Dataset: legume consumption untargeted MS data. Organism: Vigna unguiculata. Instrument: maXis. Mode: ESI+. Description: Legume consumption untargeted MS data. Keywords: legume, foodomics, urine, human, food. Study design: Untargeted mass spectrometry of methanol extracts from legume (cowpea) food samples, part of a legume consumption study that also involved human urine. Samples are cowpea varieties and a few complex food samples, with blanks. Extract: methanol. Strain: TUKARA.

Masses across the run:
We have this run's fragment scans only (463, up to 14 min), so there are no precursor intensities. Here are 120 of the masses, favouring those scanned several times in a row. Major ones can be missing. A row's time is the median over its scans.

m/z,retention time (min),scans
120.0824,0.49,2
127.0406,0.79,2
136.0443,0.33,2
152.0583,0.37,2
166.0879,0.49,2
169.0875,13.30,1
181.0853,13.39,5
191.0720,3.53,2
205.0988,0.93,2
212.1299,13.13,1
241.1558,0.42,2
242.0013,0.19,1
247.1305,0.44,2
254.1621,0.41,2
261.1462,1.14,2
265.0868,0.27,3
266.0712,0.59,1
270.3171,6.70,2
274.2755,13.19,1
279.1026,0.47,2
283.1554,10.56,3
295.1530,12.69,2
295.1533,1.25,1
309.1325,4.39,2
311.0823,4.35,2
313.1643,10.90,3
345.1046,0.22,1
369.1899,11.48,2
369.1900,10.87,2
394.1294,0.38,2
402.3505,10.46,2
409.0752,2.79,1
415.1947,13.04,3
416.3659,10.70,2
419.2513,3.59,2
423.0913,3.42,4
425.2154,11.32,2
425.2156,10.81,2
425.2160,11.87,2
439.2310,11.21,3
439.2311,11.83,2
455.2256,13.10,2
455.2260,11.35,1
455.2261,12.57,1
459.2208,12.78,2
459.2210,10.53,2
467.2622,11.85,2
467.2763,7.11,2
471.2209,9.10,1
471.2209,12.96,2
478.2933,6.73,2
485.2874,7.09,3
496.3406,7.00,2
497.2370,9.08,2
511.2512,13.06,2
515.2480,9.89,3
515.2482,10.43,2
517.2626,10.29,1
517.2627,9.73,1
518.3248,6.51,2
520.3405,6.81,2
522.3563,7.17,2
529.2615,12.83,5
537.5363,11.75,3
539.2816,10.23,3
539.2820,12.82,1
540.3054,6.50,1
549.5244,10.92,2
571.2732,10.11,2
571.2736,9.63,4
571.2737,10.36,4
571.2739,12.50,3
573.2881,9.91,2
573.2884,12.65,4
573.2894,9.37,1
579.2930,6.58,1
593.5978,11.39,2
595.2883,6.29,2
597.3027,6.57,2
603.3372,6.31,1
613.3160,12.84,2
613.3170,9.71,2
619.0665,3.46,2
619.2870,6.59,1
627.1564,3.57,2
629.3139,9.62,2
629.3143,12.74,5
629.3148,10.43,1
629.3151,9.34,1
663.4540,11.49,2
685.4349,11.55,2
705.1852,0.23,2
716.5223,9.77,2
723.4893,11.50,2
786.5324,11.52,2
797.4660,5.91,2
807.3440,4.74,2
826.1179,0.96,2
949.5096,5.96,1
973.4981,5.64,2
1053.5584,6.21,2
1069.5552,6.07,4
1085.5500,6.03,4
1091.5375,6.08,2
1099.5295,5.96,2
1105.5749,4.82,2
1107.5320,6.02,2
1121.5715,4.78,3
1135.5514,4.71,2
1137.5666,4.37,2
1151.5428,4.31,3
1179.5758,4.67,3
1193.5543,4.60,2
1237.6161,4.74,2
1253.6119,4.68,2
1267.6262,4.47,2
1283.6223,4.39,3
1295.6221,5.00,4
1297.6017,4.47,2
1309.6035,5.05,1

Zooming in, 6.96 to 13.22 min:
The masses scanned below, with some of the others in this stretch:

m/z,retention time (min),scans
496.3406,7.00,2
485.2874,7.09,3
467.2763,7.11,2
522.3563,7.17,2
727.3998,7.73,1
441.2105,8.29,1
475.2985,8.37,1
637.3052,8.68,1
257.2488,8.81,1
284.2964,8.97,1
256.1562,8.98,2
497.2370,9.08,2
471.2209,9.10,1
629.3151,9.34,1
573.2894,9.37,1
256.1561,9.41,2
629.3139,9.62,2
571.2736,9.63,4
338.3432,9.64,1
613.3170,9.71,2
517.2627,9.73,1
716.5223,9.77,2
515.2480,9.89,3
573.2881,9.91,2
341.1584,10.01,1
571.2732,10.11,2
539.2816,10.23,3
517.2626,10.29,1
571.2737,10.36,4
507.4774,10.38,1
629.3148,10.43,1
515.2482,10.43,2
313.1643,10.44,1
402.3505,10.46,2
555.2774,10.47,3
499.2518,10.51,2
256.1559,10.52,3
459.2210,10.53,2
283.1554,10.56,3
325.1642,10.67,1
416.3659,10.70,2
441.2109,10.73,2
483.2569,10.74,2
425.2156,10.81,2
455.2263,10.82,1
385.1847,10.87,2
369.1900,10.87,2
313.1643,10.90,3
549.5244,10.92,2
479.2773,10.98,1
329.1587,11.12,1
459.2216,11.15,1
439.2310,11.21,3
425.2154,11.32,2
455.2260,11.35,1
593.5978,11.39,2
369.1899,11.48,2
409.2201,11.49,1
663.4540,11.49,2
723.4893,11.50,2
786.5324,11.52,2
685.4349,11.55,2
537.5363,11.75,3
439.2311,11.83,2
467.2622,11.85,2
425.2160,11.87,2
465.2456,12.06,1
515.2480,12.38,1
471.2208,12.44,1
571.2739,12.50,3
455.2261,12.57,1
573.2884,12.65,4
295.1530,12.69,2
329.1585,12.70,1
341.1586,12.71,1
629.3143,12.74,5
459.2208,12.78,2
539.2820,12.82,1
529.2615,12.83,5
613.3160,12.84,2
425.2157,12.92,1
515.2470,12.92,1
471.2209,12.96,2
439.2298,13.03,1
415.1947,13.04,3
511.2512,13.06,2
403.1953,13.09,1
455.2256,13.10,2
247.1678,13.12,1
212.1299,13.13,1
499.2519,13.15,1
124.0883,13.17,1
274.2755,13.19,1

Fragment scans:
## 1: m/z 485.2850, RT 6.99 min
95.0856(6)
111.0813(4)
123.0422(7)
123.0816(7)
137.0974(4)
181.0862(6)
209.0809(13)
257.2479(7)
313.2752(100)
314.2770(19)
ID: Tentatively the lipid LPG 16:0 (C22H45O9P, [M+H]+). A better scan would help confirm this. Confidence 0.66.
Fragment ions: m/z 95.0856 C7H11+; m/z 111.0813 C7H11O+; m/z 137.0974 C9H13O+; m/z 181.0862 C10H13O3+; m/z 257.2479 C16H33O2+; m/z 313.2752 C19H37O3+

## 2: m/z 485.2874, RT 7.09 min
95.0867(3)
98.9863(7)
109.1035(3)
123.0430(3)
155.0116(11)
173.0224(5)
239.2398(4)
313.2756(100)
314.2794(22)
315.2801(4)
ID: C22H45O9P, seen as [M+H]+: LPG 16:0. The spectrum gives chain length, not branching or attachment site. Compound class: lysophosphatidylglycerol.
Fragment ions: m/z 109.1035 C8H13+; m/z 155.0116 C3H8O5P+; m/z 173.0224 C3H10O6P+; m/z 239.2398 C16H31O+; m/z 313.2756 C19H37O3+

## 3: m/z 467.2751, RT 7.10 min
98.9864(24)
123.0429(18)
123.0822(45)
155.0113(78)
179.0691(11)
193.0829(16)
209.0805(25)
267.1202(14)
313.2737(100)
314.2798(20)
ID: Best ion formula, uncertain: C22H44O8P+. Another ion of the same compound would help confirm this. Confidence 0.65.
Fragment ions: m/z 98.9864 H4O4P+; m/z 155.0113 C3H8O5P+; m/z 313.2737 C19H37O3+

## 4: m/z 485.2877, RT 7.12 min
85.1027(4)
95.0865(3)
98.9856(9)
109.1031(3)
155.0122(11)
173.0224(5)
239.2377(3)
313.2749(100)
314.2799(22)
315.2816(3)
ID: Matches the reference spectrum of LPG 16:0: C22H45O9P, ion [M+H]+. Compound class: lysophosphatidylglycerol.
Fragment ions: m/z 109.1031 C8H13+; m/z 155.0122 C3H8O5P+; m/z 173.0224 C3H10O6P+; m/z 239.2377 C16H31O+; m/z 313.2749 C19H37O3+

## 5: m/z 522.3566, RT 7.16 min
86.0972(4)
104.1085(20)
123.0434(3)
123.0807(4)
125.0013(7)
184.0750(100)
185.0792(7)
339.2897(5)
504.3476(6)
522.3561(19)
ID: Level 3: LPC 18:1 | C26H52NO7P | [M+H]+. Double-bond position and branching are not determined.
Fragment ions: m/z 86.0972 C5H12N+; m/z 104.1085 C5H14NO+; m/z 125.0013 C2H6O4P+; m/z 184.0750 C5H15NO4P+; m/z 339.2897 C21H39O3+; m/z 504.3476 C26H51NO6P+ loss of H2O; m/z 522.3561 C26H53NO7P+ precursor

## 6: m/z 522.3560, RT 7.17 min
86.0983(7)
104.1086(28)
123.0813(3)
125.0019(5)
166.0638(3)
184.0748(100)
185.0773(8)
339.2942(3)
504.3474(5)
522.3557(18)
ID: LPC 18:1, C26H52NO7P, [M+H]+; lysophosphatidylcholine by its class-specific fragments.
Fragment ions: m/z 86.0983 C5H12N+; m/z 104.1086 C5H14NO+; m/z 125.0019 C2H6O4P+; m/z 184.0748 C5H15NO4P+; m/z 504.3474 C26H51NO6P+ loss of H2O; m/z 522.3557 C26H53NO7P+ precursor

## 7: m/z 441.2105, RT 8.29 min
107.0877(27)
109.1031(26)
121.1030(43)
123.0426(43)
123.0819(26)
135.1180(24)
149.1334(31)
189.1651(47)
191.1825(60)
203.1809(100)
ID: Fragments with one fitting formula: 121.1030 C9H13+, 109.1031 C8H13+, 107.0877 C8H11+. Candidate ion formulas, none certain: C17H33N2O11+ 0.24.

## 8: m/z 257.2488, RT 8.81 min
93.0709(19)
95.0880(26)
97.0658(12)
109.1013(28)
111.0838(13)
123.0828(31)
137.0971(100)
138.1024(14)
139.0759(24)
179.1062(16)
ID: C16H33O2+; most likely C16H32O2 as [M+H]+. No structure assigned.

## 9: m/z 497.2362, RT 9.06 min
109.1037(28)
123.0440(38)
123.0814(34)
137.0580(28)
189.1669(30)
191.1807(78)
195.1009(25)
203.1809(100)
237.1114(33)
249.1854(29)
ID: Fragments with one fitting formula: 109.1037 C8H13+.

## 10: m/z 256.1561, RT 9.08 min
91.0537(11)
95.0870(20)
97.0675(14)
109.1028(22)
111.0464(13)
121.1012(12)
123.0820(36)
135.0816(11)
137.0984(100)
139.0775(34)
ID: Composition C13H22NO4+; not identified further. Confidence 0.97.
Fragment ions: m/z 91.0537 C7H7+; m/z 95.0870 C7H11+; m/z 97.0675 C6H9O+; m/z 109.1028 C8H13+; m/z 111.0464 C6H7O2+; m/z 121.1012 C9H13+; m/z 135.0816 C9H11O+; m/z 137.0984 C9H13O+; m/z 139.0775 C8H11O2+

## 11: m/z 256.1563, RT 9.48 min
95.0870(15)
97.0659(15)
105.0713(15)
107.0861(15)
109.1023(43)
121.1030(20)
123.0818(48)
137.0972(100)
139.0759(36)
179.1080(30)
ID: Composition C13H22NO4+; not identified further. Confidence 0.97.
Fragment ions: m/z 95.0870 C7H11+; m/z 97.0659 C6H9O+; m/z 105.0713 C8H9+; m/z 107.0861 C8H11+; m/z 109.1023 C8H13+; m/z 121.1030 C9H13+; m/z 137.0972 C9H13O+; m/z 139.0759 C8H11O2+; m/z 179.1080 C11H15O2+ loss of C2H7NO2

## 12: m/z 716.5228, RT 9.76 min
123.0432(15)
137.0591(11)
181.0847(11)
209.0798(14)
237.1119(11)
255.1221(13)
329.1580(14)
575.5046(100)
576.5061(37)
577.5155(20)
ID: Level 3: PE 34:2 | C39H74NO8P | [M+H]+.

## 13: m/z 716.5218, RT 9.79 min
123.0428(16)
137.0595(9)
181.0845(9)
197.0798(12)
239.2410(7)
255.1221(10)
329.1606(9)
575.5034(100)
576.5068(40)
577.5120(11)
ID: C39H75NO8P+; most likely C39H74NO8P as [M+H]+. No structure assigned. Confidence 0.79. Class: Glycerophospholipids.
Fragment ions: m/z 239.2410 C16H31O+

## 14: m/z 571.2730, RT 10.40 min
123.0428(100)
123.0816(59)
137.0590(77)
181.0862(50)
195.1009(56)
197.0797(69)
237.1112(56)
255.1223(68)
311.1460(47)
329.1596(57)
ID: No annotation.

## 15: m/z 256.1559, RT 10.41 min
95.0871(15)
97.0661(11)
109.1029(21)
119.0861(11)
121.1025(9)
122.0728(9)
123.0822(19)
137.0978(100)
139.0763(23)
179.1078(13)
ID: Composition C13H22NO4+; not identified further. Confidence 0.97.
Fragment ions: m/z 95.0871 C7H11+; m/z 97.0661 C6H9O+; m/z 109.1029 C8H13+; m/z 119.0861 C9H11+; m/z 121.1025 C9H13+; m/z 137.0978 C9H13O+; m/z 139.0763 C8H11O2+; m/z 179.1078 C11H15O2+ loss of C2H7NO2

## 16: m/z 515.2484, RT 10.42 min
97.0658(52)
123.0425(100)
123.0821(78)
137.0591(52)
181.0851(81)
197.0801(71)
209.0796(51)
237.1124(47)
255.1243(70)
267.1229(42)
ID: Best ion formula, uncertain: C21H35N6O9+. The call may need more than this one scan. Confidence 0.52.
Fragment ions: m/z 97.0658 C6H9O+

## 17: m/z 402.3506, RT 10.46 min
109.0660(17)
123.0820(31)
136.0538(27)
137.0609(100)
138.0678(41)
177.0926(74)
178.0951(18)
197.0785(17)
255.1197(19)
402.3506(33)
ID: Candidate ion formulas, none certain: C25H44N3O+ 0.18.

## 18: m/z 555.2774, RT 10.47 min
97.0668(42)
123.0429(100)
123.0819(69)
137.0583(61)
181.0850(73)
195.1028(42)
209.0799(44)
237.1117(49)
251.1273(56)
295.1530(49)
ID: Unassigned.

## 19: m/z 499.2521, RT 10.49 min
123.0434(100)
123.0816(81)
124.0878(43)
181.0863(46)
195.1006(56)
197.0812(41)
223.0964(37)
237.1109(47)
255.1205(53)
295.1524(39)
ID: Best ion formula, uncertain: C23H40NaO10+. Confidence 0.56.
Fragment ions: m/z 295.1524 C14H24NaO5+

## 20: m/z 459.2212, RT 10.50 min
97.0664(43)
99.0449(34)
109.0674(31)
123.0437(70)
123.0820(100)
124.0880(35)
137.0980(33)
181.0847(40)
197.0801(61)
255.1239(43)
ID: No confident match or formula.

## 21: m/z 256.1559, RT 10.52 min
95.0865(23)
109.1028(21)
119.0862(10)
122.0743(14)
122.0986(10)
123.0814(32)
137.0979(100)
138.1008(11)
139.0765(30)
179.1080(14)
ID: Composition C13H22NO4+; not identified further. Confidence 0.97.
Fragment ions: m/z 95.0865 C7H11+; m/z 109.1028 C8H13+; m/z 119.0862 C9H11+; m/z 122.0986 C8H12N+; m/z 137.0979 C9H13O+; m/z 139.0765 C8H11O2+; m/z 179.1080 C11H15O2+ loss of C2H7NO2

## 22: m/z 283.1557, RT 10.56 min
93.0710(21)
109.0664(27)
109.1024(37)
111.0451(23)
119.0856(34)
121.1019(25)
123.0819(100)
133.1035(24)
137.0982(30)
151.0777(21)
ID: Likely artemisinin, CC1CCC2C(C)C(=O)OC3OC4(C)CCC1C32OO4 (C15H22O5, [M+H]+). Confidence 0.71.
Fragment ions: m/z 93.0710 C7H9+; m/z 109.0664 C7H9O+; m/z 109.1024 C8H13+; m/z 111.0451 C6H7O2+; m/z 119.0856 C9H11+; m/z 121.1019 C9H13+; m/z 133.1035 C10H13+; m/z 137.0982 C9H13O+; m/z 151.0777 C9H11O2+
Ranked candidates for C15H22O5 [M+H]+: artemisinin, CC1CCC2C(C)C(=O)OC3OC4(C)CCC1C32OO4 71%; CC1CCC2CC(=O)OC3(C)OC4(C)CCC1C23OO4 5%; CC1CCC23OOC(C)(O2)C2OC3(C1)C(C)C(=O)C2C 4%; CC1COC2OC3(C)CCC4C(C)C(=O)CC1C24OO3 3%; other 17%

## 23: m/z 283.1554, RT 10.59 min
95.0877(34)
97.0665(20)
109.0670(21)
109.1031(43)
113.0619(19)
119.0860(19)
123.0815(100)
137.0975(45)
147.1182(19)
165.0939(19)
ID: Likely artemisinin, CC1CCC2C(C)C(=O)OC3OC4(C)CCC1C32OO4 (C15H22O5, [M+H]+). Confidence 0.71.
Fragment ions: m/z 95.0877 C7H11+; m/z 97.0665 C6H9O+; m/z 109.0670 C7H9O+; m/z 109.1031 C8H13+; m/z 113.0619 C6H9O2+; m/z 119.0860 C9H11+; m/z 137.0975 C9H13O+; m/z 147.1182 C11H15+; m/z 165.0939 C10H13O2+
Ranked candidates for C15H22O5 [M+H]+: artemisinin, CC1CCC2C(C)C(=O)OC3OC4(C)CCC1C32OO4 71%; CC1CCC2CC(=O)OC3(C)OC4(C)CCC1C23OO4 5%; CC1CCC23OOC(C)(O2)C2OC3(C1)C(C)C(=O)C2C 4%; CC1COC2OC3(C)CCC4C(C)C(=O)CC1C24OO3 3%; other 17%

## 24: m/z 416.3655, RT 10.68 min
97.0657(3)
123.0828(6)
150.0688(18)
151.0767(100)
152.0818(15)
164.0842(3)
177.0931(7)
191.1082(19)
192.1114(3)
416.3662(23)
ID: Candidate ion formulas, none certain: C26H46N3O+ 0.18.

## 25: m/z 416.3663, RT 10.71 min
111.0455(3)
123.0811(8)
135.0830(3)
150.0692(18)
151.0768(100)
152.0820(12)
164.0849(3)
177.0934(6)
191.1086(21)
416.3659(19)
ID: Candidate ion formulas, none certain: C26H46N3O+ 0.24.

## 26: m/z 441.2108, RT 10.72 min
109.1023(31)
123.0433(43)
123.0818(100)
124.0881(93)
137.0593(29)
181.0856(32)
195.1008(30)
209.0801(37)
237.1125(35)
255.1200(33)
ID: Candidate ion formulas, none certain: C20H34NaO9+ 0.11.

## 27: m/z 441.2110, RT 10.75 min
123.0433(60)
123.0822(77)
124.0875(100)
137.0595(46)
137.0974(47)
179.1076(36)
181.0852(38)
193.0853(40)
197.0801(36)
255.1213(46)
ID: Candidate ion formulas, none certain: C20H34NaO9+ 0.11.

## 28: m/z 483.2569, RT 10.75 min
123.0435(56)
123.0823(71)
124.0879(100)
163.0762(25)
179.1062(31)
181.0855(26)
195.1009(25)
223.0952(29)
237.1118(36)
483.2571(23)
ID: No confident match or formula.

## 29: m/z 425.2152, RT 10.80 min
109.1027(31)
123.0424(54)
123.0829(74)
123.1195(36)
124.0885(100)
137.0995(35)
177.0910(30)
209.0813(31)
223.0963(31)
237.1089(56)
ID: Fragments with one fitting formula: 137.0995 C9H13O+, 123.1195 C9H15+. Candidate ion formulas, none certain: C17H33N2O10+ 0.19.

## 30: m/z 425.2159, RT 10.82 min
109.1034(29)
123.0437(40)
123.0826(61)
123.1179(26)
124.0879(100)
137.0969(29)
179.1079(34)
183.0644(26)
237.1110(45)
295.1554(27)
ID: Best ion formula, uncertain: C20H34NaO8+. The call may need more than this one scan. Confidence 0.60.
Fragment ions: m/z 109.1034 C8H13+; m/z 123.1179 C9H15+; m/z 183.0644 C7H12NaO4+

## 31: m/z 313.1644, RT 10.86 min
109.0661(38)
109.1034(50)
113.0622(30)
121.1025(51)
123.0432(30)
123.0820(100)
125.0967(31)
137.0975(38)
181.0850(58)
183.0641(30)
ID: Fragments with one fitting formula: 109.1034 C8H13+. Candidate ion formulas, none certain: C14H26NaO6+ 0.10.

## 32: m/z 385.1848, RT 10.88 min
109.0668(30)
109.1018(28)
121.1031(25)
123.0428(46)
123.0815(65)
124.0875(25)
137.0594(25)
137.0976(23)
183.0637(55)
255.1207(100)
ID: Fragments with one fitting formula: 121.1031 C9H13+. Candidate ion formulas, none certain: C17H30NaO8+ 0.16.

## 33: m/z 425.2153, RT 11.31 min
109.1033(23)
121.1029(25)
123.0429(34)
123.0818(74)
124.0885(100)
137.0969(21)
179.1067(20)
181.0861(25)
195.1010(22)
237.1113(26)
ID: Fragments with one fitting formula: 109.1033 C8H13+.

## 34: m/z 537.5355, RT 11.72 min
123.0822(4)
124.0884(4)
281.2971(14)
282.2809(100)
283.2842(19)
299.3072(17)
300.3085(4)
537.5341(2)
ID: [M+H]+ of C34H68N2O2; a weak lead is N-[2-(hexadecanoylamino)ethyl]hexadecanamide, CCCCCCCCCCCCCCCC(=O)NCCNC(=O)CCCCCCCCCCCCCCC or something close to it. Confidence 0.67. Class: Fatty Acyls.
Fragment ions: m/z 281.2971 C18H37N2+; m/z 282.2809 C18H36NO+; m/z 299.3072 C18H39N2O+

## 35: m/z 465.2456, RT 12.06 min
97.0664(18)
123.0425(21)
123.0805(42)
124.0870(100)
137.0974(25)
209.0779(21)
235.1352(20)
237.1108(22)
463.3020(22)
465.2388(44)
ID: No confident match or formula.

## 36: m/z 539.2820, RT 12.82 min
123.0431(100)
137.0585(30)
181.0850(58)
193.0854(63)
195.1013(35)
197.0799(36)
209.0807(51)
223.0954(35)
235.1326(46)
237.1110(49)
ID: Candidate ion formulas, none certain: C27H43N2O7S+ 0.14.

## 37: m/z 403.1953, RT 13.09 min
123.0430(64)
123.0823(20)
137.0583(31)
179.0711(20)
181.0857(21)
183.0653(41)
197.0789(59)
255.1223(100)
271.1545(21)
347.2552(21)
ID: Best ion formula, uncertain: C17H32NaO9+. A better scan would help confirm this. Confidence 0.67.
Fragment ions: m/z 181.0857 C8H14NaO3+; m/z 271.1545 C12H24NaO5+

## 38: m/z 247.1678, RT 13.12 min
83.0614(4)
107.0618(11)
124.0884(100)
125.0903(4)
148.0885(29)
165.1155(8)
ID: Best ion formula, uncertain: C12H19N6+. Confidence 0.74.
Fragment ions: m/z 107.0618 C6H7N2+; m/z 124.0884 C6H10N3+; m/z 148.0885 C8H10N3+ loss of C4H9N3; m/z 165.1155 C8H13N4+ loss of C4H6N2

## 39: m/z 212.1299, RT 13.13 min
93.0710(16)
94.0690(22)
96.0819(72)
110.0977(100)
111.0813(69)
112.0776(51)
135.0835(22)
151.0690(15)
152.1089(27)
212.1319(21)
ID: Composition C11H18NO3+; not identified further. Confidence 0.99.
Fragment ions: m/z 93.0710 C7H9+; m/z 96.0819 C6H10N+; m/z 110.0977 C7H12N+; m/z 111.0813 C7H11O+; m/z 112.0776 C6H10NO+; m/z 135.0835 C9H11O+ loss of C2H7NO2; m/z 152.1089 C9H14NO+ loss of C2H4O2; m/z 212.1319 C11H18NO3+ precursor

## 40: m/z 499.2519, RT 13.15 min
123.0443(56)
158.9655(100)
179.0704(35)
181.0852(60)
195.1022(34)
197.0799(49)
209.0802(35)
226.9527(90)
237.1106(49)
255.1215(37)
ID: Best ion formula, uncertain: C23H40NaO10+. Confidence 0.75.
Fragment ions: m/z 181.0852 C8H14NaO3+

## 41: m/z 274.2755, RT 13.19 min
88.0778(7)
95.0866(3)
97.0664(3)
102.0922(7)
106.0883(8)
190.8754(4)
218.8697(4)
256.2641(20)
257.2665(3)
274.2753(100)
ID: Composition C16H36NO2+; not identified further. Confidence 0.95.
Fragment ions: m/z 88.0778 C4H10NO+; m/z 95.0866 C7H11+; m/z 97.0664 C6H9O+; m/z 102.0922 C5H12NO+; m/z 106.0883 C4H12NO2+; m/z 256.2641 C16H34NO+ loss of H2O; m/z 274.2753 C16H36NO2+ precursor
Ranked candidates: Lauryldiethanolamine, CCCCCCCCCCCCN(CCO)CCO as [M+H]+ 38%; Palmitic acid, CCCCCCCCCCCCCCCC(=O)O as [M+NH4]+ 22%; Methyl pentadecanoate, CCCCCCCCCCCCCCC(=O)OC as [M+NH4]+ 4%; other 36%

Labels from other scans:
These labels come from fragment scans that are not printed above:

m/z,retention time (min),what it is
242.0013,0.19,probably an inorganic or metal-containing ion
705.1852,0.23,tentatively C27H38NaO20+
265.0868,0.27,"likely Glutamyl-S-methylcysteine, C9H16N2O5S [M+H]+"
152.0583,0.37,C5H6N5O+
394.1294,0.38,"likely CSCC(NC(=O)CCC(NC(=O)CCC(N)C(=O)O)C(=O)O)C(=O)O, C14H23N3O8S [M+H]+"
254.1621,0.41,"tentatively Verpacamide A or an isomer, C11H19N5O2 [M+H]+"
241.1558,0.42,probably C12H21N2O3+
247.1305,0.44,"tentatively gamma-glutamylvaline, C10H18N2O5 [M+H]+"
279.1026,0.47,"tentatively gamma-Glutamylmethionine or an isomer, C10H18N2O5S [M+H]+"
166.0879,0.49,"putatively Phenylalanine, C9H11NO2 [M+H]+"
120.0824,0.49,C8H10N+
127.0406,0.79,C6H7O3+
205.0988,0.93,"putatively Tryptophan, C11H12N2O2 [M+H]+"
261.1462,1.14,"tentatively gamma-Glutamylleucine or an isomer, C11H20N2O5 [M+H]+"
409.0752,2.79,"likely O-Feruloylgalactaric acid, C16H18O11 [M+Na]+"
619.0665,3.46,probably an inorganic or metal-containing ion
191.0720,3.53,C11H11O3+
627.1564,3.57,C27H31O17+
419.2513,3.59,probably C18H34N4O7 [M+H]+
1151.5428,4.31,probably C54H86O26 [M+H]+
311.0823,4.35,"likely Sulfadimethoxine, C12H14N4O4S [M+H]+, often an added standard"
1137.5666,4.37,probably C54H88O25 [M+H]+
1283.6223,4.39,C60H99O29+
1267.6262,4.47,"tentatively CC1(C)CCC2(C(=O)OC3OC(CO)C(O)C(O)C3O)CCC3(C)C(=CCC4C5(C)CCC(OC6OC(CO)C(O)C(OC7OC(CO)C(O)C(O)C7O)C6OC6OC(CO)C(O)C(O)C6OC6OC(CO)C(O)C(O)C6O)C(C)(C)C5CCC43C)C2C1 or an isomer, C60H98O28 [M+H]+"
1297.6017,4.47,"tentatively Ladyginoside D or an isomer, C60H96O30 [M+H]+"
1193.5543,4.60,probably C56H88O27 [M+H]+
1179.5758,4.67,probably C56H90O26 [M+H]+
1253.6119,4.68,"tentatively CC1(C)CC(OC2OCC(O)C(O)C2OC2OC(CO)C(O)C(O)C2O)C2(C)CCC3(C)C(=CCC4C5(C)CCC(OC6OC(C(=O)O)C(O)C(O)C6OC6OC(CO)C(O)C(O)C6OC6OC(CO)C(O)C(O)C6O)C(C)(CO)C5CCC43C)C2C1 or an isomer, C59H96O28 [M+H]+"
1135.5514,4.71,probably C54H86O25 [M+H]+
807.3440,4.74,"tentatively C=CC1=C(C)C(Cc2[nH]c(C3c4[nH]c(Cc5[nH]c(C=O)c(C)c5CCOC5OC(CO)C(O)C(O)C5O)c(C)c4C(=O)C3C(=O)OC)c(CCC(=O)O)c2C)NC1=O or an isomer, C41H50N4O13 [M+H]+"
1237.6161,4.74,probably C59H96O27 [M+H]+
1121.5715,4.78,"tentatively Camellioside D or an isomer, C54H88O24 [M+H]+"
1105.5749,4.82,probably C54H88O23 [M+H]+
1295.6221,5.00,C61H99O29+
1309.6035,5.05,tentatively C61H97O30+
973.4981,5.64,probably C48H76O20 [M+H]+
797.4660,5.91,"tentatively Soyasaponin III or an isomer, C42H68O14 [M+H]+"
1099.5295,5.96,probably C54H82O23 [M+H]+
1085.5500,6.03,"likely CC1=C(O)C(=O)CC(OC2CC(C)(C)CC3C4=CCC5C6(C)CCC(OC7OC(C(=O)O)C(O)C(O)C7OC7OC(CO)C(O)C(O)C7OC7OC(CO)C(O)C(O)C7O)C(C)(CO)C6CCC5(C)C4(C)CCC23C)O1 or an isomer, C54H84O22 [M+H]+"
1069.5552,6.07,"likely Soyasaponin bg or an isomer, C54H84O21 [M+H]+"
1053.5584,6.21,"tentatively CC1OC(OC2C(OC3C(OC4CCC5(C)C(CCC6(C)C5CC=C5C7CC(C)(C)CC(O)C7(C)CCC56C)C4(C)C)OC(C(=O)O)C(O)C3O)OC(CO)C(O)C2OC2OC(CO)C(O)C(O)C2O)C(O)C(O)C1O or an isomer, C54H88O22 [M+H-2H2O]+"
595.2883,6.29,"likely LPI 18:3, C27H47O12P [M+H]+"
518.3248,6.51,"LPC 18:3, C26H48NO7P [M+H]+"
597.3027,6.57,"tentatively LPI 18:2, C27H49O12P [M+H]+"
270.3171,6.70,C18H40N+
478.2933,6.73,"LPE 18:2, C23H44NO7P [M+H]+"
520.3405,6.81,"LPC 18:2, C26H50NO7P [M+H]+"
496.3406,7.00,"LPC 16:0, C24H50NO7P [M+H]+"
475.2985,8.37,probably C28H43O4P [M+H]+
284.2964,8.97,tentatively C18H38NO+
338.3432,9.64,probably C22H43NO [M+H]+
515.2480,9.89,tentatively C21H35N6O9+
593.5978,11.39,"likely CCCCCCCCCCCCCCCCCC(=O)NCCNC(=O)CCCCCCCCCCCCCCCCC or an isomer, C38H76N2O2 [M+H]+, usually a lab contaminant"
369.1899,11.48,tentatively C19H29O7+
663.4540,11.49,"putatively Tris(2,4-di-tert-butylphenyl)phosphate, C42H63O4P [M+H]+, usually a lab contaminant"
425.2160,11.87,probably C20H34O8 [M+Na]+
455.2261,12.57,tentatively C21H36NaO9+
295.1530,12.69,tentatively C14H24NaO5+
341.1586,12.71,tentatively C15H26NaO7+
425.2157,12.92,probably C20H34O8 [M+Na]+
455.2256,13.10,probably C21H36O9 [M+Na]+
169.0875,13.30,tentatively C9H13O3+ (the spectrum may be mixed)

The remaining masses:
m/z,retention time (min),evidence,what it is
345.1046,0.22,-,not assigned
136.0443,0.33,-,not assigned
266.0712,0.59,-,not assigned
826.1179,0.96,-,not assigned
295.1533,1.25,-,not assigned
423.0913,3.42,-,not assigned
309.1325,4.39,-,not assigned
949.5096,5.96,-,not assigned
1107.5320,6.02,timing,probably [M+Na]+ of the molecule that gives 1085.5500 (C54H84O22)
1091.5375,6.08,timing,probably [M+Na]+ of the molecule that gives 1069.5552 (likely Soyasaponin bg or an isomer)
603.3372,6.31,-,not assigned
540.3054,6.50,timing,probably [M+Na]+ of the molecule that gives 518.3248 (LPC 18:3)
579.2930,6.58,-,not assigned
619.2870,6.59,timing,probably [M+Na]+ of the molecule that gives 597.3027 (tentatively LPI 18:2)
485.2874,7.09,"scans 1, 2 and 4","putatively LPG 16:0, C22H45O9P [M+H]+"
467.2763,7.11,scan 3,tentatively C22H44O8P+
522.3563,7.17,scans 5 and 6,"LPC 18:1, C26H52NO7P [M+H]+"
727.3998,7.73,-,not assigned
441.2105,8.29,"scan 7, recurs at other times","not assigned (perhaps background, or a peak's tail)"
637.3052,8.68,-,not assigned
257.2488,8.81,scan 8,probably C16H32O2 [M+H]+
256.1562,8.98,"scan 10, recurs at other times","C13H22NO4+ (perhaps background, or a peak's tail)"
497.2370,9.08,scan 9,not assigned
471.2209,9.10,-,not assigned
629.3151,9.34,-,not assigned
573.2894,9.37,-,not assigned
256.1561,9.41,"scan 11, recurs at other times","C13H22NO4+ (perhaps background, or a peak's tail)"
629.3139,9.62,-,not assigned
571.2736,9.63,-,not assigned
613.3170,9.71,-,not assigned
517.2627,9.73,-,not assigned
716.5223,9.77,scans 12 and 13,"PE 34:2, C39H74NO8P [M+H]+"
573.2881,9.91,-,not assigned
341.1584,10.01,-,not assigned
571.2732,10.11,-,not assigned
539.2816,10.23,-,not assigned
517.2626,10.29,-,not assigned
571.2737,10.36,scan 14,not assigned
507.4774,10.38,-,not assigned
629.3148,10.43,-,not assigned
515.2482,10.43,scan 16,tentatively C21H35N6O9+
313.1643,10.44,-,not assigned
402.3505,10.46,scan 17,not assigned
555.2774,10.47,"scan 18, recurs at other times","not assigned (perhaps background, or a peak's tail)"
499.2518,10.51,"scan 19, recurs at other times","tentatively C23H40NaO10+ (perhaps background, or a peak's tail)"
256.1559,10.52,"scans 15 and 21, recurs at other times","C13H22NO4+ (perhaps background, or a peak's tail)"
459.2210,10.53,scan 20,not assigned
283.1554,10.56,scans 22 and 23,"likely artemisinin, C15H22O5 [M+H]+"
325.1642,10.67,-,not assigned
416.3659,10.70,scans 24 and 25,not assigned
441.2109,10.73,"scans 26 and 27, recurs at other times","not assigned (perhaps background, or a peak's tail)"
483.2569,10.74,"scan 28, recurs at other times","not assigned (perhaps background, or a peak's tail)"
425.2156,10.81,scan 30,tentatively C20H34NaO8+
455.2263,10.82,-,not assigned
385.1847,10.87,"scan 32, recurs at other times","not assigned (perhaps background, or a peak's tail)"
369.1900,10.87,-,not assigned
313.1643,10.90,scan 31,not assigned
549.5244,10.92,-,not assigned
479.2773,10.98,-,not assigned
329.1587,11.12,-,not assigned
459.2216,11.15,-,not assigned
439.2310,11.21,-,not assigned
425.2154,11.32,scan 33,not assigned
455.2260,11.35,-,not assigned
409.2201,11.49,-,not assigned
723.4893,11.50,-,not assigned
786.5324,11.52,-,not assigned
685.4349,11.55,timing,"probably [M+Na]+ of the molecule that gives 663.4540 (putatively Tris(2,4-di-tert-butylphenyl)phosphate), usually a lab contaminant"
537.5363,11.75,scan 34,"tentatively N-[2-(hexadecanoylamino)ethyl]hexadecanamide or an isomer, C34H68N2O2 [M+H]+, usually a lab contaminant"
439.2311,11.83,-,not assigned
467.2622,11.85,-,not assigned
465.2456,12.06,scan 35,not assigned
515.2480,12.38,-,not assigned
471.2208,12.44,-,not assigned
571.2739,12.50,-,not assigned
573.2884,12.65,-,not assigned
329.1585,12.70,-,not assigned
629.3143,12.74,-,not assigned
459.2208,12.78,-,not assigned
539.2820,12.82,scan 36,not assigned
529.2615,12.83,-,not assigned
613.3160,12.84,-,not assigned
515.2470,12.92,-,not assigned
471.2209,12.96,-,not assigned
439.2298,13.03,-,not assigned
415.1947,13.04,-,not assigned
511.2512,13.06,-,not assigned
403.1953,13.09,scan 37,tentatively C17H32NaO9+
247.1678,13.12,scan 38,tentatively C12H19N6+
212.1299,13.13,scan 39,C11H18NO3+
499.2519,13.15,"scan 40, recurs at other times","tentatively C23H40NaO10+ (perhaps background, or a peak's tail)"
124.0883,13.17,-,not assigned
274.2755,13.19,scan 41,C16H36NO2+
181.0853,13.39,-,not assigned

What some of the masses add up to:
- At 6.03 min, 2 masses probably come from one molecule, likely CC1=C(O)C(=O)CC(OC2CC(C)(C)CC3C4=CCC5C6(C)CCC(OC7OC(C(=O)O)C(O)C(O)C7OC7OC(CO)C(O)C(O)C7OC7OC(CO)C(O)C(O)C7O)C(C)(CO)C6CCC5(C)C4(C)CCC23C)O1 or an isomer (C54H84O22): 1085.5500 [M+H]+ and 1107.5320 [M+Na]+.
- At 6.07 min, 2 masses probably come from one molecule, likely Soyasaponin bg or an isomer (C54H84O21): 1069.5552 [M+H]+ and 1091.5375 [M+Na]+.
- At 6.51 min, 2 masses probably come from one molecule, LPC 18:3 (C26H48NO7P): 518.3248 [M+H]+ and 540.3054 [M+Na]+.
- At 6.57 min, 2 masses probably come from one molecule, tentatively LPI 18:2 (C27H49O12P): 597.3027 [M+H]+ and 619.2870 [M+Na]+.
- At 11.49 min, 2 masses probably come from one molecule, putatively Tris(2,4-di-tert-butylphenyl)phosphate (C42H63O4P), usually a lab contaminant: 663.4540 [M+H]+ and 685.4349 [M+Na]+.